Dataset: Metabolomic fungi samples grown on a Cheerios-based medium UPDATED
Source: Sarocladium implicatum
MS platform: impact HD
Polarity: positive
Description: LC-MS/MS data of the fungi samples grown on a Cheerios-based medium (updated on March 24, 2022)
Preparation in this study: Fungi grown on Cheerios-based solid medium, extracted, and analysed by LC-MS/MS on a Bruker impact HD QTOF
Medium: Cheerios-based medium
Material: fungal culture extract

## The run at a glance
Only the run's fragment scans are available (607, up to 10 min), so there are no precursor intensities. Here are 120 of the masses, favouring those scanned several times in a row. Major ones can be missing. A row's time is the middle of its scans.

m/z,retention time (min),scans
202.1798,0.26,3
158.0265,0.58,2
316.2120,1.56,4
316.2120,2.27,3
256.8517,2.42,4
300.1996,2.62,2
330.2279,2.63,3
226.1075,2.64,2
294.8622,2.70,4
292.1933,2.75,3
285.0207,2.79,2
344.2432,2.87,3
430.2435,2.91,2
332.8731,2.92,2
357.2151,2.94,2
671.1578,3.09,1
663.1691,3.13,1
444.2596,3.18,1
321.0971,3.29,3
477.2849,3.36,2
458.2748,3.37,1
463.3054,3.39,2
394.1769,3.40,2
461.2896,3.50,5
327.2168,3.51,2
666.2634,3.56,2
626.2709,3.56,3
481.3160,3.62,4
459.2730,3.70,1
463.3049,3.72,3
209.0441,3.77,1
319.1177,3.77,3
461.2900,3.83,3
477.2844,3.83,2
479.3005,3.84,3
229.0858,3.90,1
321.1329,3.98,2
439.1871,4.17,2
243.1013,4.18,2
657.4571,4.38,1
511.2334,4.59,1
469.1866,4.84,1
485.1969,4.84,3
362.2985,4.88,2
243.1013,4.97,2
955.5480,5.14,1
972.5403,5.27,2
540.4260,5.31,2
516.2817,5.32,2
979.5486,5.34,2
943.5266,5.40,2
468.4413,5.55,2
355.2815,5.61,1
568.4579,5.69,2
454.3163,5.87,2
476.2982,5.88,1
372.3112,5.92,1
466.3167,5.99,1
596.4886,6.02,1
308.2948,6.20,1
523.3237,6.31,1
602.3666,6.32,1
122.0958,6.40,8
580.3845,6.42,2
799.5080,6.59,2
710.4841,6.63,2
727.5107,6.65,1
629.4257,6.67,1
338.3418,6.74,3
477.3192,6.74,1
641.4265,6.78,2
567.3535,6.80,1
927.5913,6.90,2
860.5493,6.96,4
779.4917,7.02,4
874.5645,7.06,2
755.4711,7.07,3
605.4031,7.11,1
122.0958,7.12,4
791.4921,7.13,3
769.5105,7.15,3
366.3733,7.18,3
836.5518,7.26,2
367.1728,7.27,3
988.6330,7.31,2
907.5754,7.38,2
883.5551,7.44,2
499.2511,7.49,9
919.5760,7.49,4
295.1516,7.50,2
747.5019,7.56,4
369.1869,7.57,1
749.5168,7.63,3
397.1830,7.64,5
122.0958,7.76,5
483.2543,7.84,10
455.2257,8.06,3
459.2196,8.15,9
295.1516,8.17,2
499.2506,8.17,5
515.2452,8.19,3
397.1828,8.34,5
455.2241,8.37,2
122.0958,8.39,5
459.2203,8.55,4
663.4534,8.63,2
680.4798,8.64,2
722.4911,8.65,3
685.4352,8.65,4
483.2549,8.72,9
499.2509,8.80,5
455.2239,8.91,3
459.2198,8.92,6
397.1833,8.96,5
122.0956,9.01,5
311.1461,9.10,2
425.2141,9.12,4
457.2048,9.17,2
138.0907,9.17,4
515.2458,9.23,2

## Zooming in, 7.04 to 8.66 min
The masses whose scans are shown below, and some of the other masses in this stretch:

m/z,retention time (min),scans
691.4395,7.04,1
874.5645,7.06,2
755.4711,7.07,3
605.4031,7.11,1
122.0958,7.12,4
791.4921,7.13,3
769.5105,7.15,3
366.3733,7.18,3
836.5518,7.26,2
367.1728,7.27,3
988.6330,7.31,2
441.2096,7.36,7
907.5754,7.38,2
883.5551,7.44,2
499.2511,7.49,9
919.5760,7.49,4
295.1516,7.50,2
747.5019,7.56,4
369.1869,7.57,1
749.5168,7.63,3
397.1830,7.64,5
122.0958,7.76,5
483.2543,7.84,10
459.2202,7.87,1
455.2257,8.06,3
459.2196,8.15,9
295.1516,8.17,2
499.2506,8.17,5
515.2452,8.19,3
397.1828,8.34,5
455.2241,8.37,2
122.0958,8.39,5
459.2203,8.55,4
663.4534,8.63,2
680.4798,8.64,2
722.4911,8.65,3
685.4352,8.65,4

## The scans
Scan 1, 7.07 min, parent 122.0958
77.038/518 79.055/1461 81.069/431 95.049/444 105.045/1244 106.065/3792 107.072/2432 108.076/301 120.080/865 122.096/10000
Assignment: Ion formula C8H12N+; adduct and structure open.
Annotated peaks:
  77.038 = C6H5+ (C2H7N lost)
  79.055 = C6H7+ (C2H5N lost)
  81.069 = C6H9+ (C2H3N lost)
  106.065 = C7H8N+ (CH4 lost)
  107.072 = C7H9N+•
  122.096 = precursor

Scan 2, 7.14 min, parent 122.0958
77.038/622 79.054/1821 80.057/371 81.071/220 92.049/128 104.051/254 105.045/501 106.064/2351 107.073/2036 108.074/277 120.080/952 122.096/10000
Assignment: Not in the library, but it fragments like 3,5-Dimethylpyridine (Cc1cncc(C)c1) offset by +14.0157 = +CH2. 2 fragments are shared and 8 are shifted. Ion C8H12N+, neutral C8H11N. Suggests one more CH2 (methylated form or homolog). The scaffold is a hypothesis.
Annotated peaks:
  77.038 = C6H5+ (C2H7N lost)
  79.054 = C6H7+ (C2H5N lost)
  92.049 = C6H6N+ (C2H6 lost)
  106.064 = C7H8N+ (CH4 lost)
  107.073 = C7H9N+•
  122.096 = precursor

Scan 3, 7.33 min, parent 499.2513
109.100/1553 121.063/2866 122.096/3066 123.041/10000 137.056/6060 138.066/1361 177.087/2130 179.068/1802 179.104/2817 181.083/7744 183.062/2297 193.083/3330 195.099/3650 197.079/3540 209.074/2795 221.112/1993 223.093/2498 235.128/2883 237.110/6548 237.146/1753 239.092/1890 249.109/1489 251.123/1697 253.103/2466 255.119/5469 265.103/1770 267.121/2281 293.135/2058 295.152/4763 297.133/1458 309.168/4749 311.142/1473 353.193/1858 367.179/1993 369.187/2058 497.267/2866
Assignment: Losses from the precursor: C6H10O4 to 353.193. Small ions: 122.096 C8H12N+.

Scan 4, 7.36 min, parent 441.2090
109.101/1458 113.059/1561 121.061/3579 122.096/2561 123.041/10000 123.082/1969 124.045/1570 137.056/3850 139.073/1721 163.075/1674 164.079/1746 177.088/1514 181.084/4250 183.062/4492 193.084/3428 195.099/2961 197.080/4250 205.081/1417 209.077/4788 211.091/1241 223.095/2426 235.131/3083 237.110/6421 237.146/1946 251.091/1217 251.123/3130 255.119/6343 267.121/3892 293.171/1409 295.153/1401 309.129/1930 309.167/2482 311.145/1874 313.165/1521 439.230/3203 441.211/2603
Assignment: C20H34NaO9+; most likely C20H34O9 as [M+Na]+. No structure assigned. A better scan would help confirm this.
Annotated peaks:
  109.101 = C8H13+
  113.059 = C6H9O2+
  121.061 = C6H10NaO+
  139.073 = C6H12NaO2+
  163.075 = C10H11O2+
  177.088 = C9H14NaO2+
  181.084 = C10H13O3+
  183.062 = C7H12NaO4+
  195.099 = C9H16NaO3+
  197.080 = C10H13O4+
  209.077 = C9H14NaO4+
  223.095 = C12H15O4+
  251.123 = C12H20NaO4+ (C8H14O5 lost)
  255.119 = C11H20NaO5+ (C9H14O4 lost)
  293.171 = C15H26NaO4+ (C5H8O5 lost)
  295.153 = C16H23O5+
  309.129 = C14H22NaO6+ (C6H12O3 lost)
  309.167 = C15H26NaO5+ (C5H8O4 lost)
  311.145 = C14H24NaO6+ (C6H10O3 lost)
  313.165 = C16H25O6+ (C4H9NaO3 lost)
  441.211 = precursor

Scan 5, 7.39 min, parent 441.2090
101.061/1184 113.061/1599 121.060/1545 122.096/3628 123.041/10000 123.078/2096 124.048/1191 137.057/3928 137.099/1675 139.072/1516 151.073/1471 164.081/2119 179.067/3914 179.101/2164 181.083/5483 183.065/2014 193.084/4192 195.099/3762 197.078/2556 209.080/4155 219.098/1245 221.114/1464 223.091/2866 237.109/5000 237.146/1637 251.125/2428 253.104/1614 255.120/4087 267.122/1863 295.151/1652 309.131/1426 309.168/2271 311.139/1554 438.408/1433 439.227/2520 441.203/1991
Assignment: C20H34NaO9+; most likely C20H34O9 as [M+Na]+. No structure assigned. A better scan would help confirm this.
Annotated peaks:
  101.061 = C5H9O2+
  139.072 = C6H12NaO2+
  151.073 = C7H12NaO2+
  179.067 = C8H12NaO3+
  181.083 = C8H14NaO3+
  183.065 = C9H11O4+
  193.084 = C11H13O3+
  195.099 = C9H16NaO3+
  197.078 = C8H14NaO4+
  209.080 = C11H13O4+
  219.098 = C11H16NaO3+
  221.114 = C11H18NaO3+
  237.109 = C11H18NaO4+
  253.104 = C11H18NaO5+ (C9H16O4 lost)
  255.120 = C11H20NaO5+ (C9H14O4 lost)
  267.122 = C14H19O5+
  295.151 = C14H24NaO5+ (C6H10O4 lost)
  309.131 = C14H22NaO6+ (C6H12O3 lost)
  441.203 = precursor

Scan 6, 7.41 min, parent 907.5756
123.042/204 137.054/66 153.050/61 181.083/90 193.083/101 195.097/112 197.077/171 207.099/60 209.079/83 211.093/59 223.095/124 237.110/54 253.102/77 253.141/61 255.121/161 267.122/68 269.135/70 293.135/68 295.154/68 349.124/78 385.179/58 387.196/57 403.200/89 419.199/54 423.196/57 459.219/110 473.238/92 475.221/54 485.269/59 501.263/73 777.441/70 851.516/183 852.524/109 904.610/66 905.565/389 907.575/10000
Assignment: Best ion formula, uncertain: C48H84NaO14+.
Chance of each structure for C48H84O14 [M+Na]+:
  CCC1OC(C2(C)CC(C)C(O)(C3(C)CCC(C(OC)C4(O)OC(CC5(O)OC(C(C)C(O)CC6CCC(C)C(C(C)C(=O)O)O6)CCC5C)C(C)CC4C)O3)O2)CCC1(C)O (31%)
  Alborixin, CCC1OC(C2(C)CC(C)C(O)(C3(C)CCC(C(O)C4(O)OC(CC5(O)OC(C(C)C(O)CC6OC(C(C)C(=O)O)C(C)CC6C)CCC5C)C(C)CC4C)O3)O2)CCC1(C)O (9%)
  other (60%)
Annotated peaks:
  153.050 = C6H10NaO3+
  181.083 = C8H14NaO3+
  193.083 = C9H14NaO3+
  195.097 = C9H16NaO3+
  197.077 = C8H14NaO4+
  207.099 = C10H16NaO3+
  211.093 = C9H16NaO4+
  223.095 = C12H15O4+
  253.102 = C11H18NaO5+
  267.122 = C14H19O5+
  269.135 = C12H22NaO5+
  295.154 = C16H23O5+
  473.238 = C23H37O10+
  501.263 = C23H42NaO10+
  777.441 = C40H66NaO13+ (C8H18O lost)
  851.516 = C44H76NaO14+ (C4H8 lost)
  852.524 = C44H77NaO14+•
  907.575 = precursor

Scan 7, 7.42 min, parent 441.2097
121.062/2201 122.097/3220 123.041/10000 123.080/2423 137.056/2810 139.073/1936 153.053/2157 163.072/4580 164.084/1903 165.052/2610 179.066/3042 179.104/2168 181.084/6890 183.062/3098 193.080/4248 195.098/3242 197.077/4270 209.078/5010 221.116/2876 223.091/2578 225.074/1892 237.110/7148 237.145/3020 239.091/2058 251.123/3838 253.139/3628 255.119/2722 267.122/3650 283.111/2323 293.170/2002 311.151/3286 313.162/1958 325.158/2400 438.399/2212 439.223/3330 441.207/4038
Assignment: C20H34NaO9+; most likely C20H34O9 as [M+Na]+. No structure assigned. A better scan would help confirm this.
Annotated peaks:
  121.062 = C6H10NaO+
  139.073 = C6H12NaO2+
  153.053 = C8H9O3+
  163.072 = C8H12NaO2+
  164.084 = C10H12O2+•
  165.052 = C7H10NaO3+
  179.066 = C8H12NaO3+
  179.104 = C9H16NaO2+
  183.062 = C7H12NaO4+
  195.098 = C9H16NaO3+
  197.077 = C8H14NaO4+
  209.078 = C9H14NaO4+
  221.116 = C13H17O3+
  237.145 = C12H22NaO3+
  239.091 = C12H15O5+
  251.123 = C12H20NaO4+ (C8H14O5 lost)
  253.139 = C12H22NaO4+ (C8H12O5 lost)
  255.119 = C11H20NaO5+ (C9H14O4 lost)
  267.122 = C14H19O5+
  293.170 = C15H26NaO4+ (C5H8O5 lost)
  441.207 = precursor

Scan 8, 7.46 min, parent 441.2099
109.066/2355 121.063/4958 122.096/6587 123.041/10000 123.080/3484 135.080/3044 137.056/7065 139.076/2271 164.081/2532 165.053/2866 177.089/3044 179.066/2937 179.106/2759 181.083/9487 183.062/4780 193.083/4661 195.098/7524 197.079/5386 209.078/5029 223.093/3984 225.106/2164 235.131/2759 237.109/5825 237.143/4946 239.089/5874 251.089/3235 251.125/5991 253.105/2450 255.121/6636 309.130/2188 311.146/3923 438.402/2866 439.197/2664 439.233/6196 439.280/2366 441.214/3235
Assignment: C20H34NaO9+; most likely C20H34O9 as [M+Na]+. No structure assigned. A better scan would help confirm this.
Annotated peaks:
  121.063 = C6H10NaO+
  135.080 = C9H11O+
  139.076 = C8H11O2+
  165.053 = C9H9O3+
  177.089 = C9H14NaO2+
  179.066 = C8H12NaO3+
  179.106 = C11H15O2+
  181.083 = C8H14NaO3+
  183.062 = C7H12NaO4+
  193.083 = C9H14NaO3+
  195.098 = C9H16NaO3+
  209.078 = C9H14NaO4+
  223.093 = C10H16NaO4+
  237.109 = C11H18NaO4+
  251.089 = C11H16NaO5+ (C9H18O4 lost)
  309.130 = C14H22NaO6+ (C6H12O3 lost)

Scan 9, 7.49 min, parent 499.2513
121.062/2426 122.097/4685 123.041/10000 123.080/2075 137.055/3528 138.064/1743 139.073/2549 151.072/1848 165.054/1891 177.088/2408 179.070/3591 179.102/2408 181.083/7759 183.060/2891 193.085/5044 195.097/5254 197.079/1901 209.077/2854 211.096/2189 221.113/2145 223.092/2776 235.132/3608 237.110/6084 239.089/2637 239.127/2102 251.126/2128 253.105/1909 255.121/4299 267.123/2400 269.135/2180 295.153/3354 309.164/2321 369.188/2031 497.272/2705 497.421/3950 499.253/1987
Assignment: Best ion formula, uncertain: C23H40NaO10+.
Annotated peaks:
  121.062 = C6H10NaO+
  139.073 = C6H12NaO2+
  151.072 = C7H12NaO2+
  165.054 = C9H9O3+
  177.088 = C9H14NaO2+
  179.070 = C10H11O3+
  179.102 = C9H16NaO2+
  181.083 = C8H14NaO3+
  193.085 = C11H13O3+
  195.097 = C9H16NaO3+
  209.077 = C9H14NaO4+
  211.096 = C11H15O4+
  221.113 = C11H18NaO3+
  223.092 = C10H16NaO4+
  235.132 = C14H19O3+
  239.127 = C13H19O4+
  267.123 = C14H19O5+
  269.135 = C12H22NaO5+
  499.253 = precursor

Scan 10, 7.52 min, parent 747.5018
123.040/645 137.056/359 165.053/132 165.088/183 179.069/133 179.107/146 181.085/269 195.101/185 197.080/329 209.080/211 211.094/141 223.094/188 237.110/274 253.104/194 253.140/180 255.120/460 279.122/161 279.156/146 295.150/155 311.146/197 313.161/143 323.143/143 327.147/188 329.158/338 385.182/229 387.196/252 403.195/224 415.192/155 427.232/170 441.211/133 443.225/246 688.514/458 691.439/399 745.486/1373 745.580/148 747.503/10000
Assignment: Losses from the precursor: C4H8 to 691.439. Tentative formulas, best first: C41H72NaO10+ 0.17.

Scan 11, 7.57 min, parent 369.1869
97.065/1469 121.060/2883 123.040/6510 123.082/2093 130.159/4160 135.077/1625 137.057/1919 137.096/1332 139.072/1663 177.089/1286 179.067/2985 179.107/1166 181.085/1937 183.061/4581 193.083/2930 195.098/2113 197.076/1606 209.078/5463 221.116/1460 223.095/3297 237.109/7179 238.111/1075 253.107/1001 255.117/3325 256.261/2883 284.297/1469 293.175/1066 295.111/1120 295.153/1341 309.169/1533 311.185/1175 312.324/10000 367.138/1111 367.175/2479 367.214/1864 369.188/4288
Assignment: Small ions: 137.096 C9H13O+, 130.159 C8H20N+, 97.065 C6H9O+.

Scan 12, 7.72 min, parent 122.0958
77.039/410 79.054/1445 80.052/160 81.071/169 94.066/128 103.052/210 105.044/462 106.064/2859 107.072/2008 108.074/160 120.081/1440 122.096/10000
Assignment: Ion formula C8H12N+; adduct and structure open.
Annotated peaks:
  77.039 = C6H5+ (C2H7N lost)
  79.054 = C6H7+ (C2H5N lost)
  106.064 = C7H8N+ (CH4 lost)
  107.072 = C7H9N+•
  122.096 = precursor

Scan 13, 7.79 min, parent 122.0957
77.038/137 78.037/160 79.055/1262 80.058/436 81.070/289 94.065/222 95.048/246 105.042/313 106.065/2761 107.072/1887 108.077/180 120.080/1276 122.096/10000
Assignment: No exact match. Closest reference: 3,5-Dimethylpyridine, Cc1cncc(C)c1 ([M+H]+ 108.0808), shifted by +14.0157 (+CH2). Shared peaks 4, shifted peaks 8. Ion C8H12N+, neutral C8H11N. Suggests one more CH2 (methylated form or homolog). The formula is firmer than the structure.
Annotated peaks:
  77.038 = C6H5+ (C2H7N lost)
  79.055 = C6H7+ (C2H5N lost)
  81.070 = C6H9+ (C2H3N lost)
  94.065 = C6H8N+ (C2H4 lost)
  106.065 = C7H8N+ (CH4 lost)
  107.072 = C7H9N+•
  122.096 = precursor

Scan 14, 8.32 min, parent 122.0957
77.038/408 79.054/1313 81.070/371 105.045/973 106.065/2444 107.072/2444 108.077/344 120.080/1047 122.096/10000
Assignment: Ion formula C8H12N+; adduct and structure open.
Annotated peaks:
  77.038 = C6H5+ (C2H7N lost)
  79.054 = C6H7+ (C2H5N lost)
  81.070 = C6H9+ (C2H3N lost)
  106.065 = C7H8N+ (CH4 lost)
  107.072 = C7H9N+•
  122.096 = precursor

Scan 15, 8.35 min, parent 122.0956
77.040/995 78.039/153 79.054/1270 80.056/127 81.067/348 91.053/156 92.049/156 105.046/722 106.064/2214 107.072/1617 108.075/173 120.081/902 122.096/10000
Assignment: Ion formula C8H12N+; adduct and structure open.
Annotated peaks:
  77.040 = C6H5+ (C2H7N lost)
  79.054 = C6H7+ (C2H5N lost)
  91.053 = C7H7+ (CH5N lost)
  92.049 = C6H6N+ (C2H6 lost)
  106.064 = C7H8N+ (CH4 lost)
  107.072 = C7H9N+•
  122.096 = precursor

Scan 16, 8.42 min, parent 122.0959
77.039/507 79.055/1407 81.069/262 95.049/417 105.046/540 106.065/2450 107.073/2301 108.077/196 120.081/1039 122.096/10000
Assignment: Ion formula C8H12N+; adduct and structure open.
Annotated peaks:
  77.039 = C6H5+ (C2H7N lost)
  79.055 = C6H7+ (C2H5N lost)
  81.069 = C6H9+ (C2H3N lost)
  106.065 = C7H8N+ (CH4 lost)
  107.073 = C7H9N+•
  122.096 = precursor

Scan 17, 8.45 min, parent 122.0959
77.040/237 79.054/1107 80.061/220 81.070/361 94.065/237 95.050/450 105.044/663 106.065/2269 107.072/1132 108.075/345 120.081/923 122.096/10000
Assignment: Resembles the [M+H]+ spectrum of 3,5-Dimethylpyridine (Cc1cncc(C)c1, m/z 108.0808); the precursor differs by +CH2. 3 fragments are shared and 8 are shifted. That gives C8H11N ([M+H]+). Reads as one more CH2 (methylated form or homolog). The formula is firmer than the structure.
Annotated peaks:
  79.054 = C6H7+ (C2H5N lost)
  81.070 = C6H9+ (C2H3N lost)
  94.065 = C6H8N+ (C2H4 lost)
  106.065 = C7H8N+ (CH4 lost)
  107.072 = C7H9N+•
  122.096 = precursor

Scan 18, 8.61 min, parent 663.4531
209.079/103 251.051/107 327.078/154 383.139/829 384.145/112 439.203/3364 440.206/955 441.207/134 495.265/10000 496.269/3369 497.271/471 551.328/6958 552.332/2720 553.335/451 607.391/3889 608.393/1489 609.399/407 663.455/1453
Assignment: Tris(2,4-di-tert-butylphenyl)phosphate, C42H63O4P, [M+H]+, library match (level 2). SMILES CC(C)(C)c1ccc(OP(=O)(Oc2ccc(C(C)(C)C)cc2C(C)(C)C)Oc2ccc(C(C)(C)C)cc2C(C)(C)C)c(C(C)(C)C)c1. Belongs to Organic acids and derivatives / Organic phosphoric acids and derivatives.
Annotated peaks:
  383.139 = C22H24O4P+
  439.203 = C26H32O4P+
  495.265 = C30H40O4P+ (C12H24 lost)
  551.328 = C34H48O4P+ (C8H16 lost)
  607.391 = C38H56O4P+ (C4H8 lost)
  663.455 = precursor

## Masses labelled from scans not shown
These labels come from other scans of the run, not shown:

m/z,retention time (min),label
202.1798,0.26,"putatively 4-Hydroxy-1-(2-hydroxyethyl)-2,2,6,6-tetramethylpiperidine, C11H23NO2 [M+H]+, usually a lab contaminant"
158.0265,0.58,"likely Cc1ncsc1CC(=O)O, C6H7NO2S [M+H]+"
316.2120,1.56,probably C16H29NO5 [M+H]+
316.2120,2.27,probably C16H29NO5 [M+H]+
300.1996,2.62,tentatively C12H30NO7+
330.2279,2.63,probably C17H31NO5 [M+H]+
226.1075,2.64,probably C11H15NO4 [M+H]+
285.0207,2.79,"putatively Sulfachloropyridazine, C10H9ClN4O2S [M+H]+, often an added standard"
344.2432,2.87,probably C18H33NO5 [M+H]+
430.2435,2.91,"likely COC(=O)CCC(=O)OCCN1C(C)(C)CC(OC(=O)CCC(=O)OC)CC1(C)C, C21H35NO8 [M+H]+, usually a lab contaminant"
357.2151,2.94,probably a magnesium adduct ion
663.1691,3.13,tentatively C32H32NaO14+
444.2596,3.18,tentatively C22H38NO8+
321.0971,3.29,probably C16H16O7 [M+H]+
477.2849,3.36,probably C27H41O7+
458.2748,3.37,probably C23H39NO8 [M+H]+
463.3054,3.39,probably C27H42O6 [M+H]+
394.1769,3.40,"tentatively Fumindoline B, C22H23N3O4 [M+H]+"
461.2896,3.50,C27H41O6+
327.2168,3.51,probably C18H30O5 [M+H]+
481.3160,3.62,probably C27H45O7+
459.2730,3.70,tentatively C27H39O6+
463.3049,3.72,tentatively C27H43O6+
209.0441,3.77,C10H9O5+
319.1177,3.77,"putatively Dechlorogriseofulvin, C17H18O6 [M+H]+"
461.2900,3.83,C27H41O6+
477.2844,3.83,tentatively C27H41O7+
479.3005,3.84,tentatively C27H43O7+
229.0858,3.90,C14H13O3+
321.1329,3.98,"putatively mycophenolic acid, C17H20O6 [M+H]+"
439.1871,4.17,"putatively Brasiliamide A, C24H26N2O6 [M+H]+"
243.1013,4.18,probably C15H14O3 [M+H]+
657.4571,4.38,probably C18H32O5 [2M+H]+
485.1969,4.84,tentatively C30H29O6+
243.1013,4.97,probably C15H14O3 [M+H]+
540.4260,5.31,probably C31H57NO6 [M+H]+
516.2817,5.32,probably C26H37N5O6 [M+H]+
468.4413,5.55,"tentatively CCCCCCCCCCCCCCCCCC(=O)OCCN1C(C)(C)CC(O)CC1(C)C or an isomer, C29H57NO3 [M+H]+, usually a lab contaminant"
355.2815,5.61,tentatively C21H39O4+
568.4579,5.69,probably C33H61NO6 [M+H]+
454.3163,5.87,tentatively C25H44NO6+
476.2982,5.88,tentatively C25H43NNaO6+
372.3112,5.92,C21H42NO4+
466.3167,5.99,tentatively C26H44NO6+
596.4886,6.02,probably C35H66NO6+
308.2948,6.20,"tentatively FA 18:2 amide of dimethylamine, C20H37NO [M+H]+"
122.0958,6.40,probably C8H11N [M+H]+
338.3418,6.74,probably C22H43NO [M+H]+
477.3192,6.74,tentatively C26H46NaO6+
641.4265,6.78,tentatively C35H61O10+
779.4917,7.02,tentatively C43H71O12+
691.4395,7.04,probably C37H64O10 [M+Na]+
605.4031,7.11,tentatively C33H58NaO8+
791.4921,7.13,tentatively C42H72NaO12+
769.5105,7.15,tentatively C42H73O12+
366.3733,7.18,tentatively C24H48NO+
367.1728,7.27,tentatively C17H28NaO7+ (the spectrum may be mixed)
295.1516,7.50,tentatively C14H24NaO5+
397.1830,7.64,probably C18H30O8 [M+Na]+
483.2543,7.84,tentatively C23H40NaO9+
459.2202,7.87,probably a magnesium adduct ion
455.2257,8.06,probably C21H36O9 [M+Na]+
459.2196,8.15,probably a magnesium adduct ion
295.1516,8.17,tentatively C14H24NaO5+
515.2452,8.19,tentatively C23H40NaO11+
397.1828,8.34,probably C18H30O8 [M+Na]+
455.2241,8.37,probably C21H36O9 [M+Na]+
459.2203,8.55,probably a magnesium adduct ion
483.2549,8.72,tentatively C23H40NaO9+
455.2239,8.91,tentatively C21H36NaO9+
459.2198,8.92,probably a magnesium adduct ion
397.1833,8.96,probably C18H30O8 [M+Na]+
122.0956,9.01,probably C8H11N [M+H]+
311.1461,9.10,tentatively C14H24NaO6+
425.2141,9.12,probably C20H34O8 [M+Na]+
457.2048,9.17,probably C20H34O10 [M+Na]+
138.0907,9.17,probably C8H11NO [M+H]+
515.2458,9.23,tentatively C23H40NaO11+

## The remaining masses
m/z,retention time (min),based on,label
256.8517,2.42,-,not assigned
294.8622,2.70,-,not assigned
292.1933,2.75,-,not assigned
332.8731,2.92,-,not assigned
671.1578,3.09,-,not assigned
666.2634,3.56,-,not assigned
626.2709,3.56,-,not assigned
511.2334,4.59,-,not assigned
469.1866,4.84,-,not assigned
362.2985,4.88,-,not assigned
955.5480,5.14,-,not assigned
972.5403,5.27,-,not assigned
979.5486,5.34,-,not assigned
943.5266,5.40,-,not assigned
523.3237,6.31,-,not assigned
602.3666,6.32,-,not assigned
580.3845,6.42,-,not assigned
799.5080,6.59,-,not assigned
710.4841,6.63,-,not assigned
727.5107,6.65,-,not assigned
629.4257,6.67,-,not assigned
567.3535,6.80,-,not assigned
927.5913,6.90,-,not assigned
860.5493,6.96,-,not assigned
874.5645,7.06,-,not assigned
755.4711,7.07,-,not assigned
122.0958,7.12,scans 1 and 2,C8H12N+
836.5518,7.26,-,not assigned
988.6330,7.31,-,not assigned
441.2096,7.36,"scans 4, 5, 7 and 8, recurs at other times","probably C20H34O9 [M+Na]+ (perhaps background, or a peak's tail)"
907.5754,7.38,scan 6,tentatively C48H84NaO14+
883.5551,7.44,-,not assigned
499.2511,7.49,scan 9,tentatively C23H40NaO10+
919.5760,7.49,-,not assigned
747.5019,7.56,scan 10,not assigned
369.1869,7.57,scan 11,not assigned
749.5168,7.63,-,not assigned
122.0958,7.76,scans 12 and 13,probably C8H11N [M+H]+
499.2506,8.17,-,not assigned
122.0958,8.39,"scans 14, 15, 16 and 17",probably C8H11N [M+H]+
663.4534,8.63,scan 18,"putatively Tris(2,4-di-tert-butylphenyl)phosphate, C42H63O4P [M+H]+, usually a lab contaminant"
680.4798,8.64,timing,"probably [M+NH4]+ of the molecule that gives 663.4534 (putatively Tris(2,4-di-tert-butylphenyl)phosphate), usually a lab contaminant"
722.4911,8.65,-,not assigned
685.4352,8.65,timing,"probably [M+Na]+ of the molecule that gives 663.4534 (putatively Tris(2,4-di-tert-butylphenyl)phosphate), usually a lab contaminant"
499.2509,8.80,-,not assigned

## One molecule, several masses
- At 8.63 min, 3 masses probably come from one molecule, putatively Tris(2,4-di-tert-butylphenyl)phosphate (C42H63O4P), usually a lab contaminant: 663.4534 [M+H]+, 685.4352 [M+Na]+ and 680.4798 [M+NH4]+.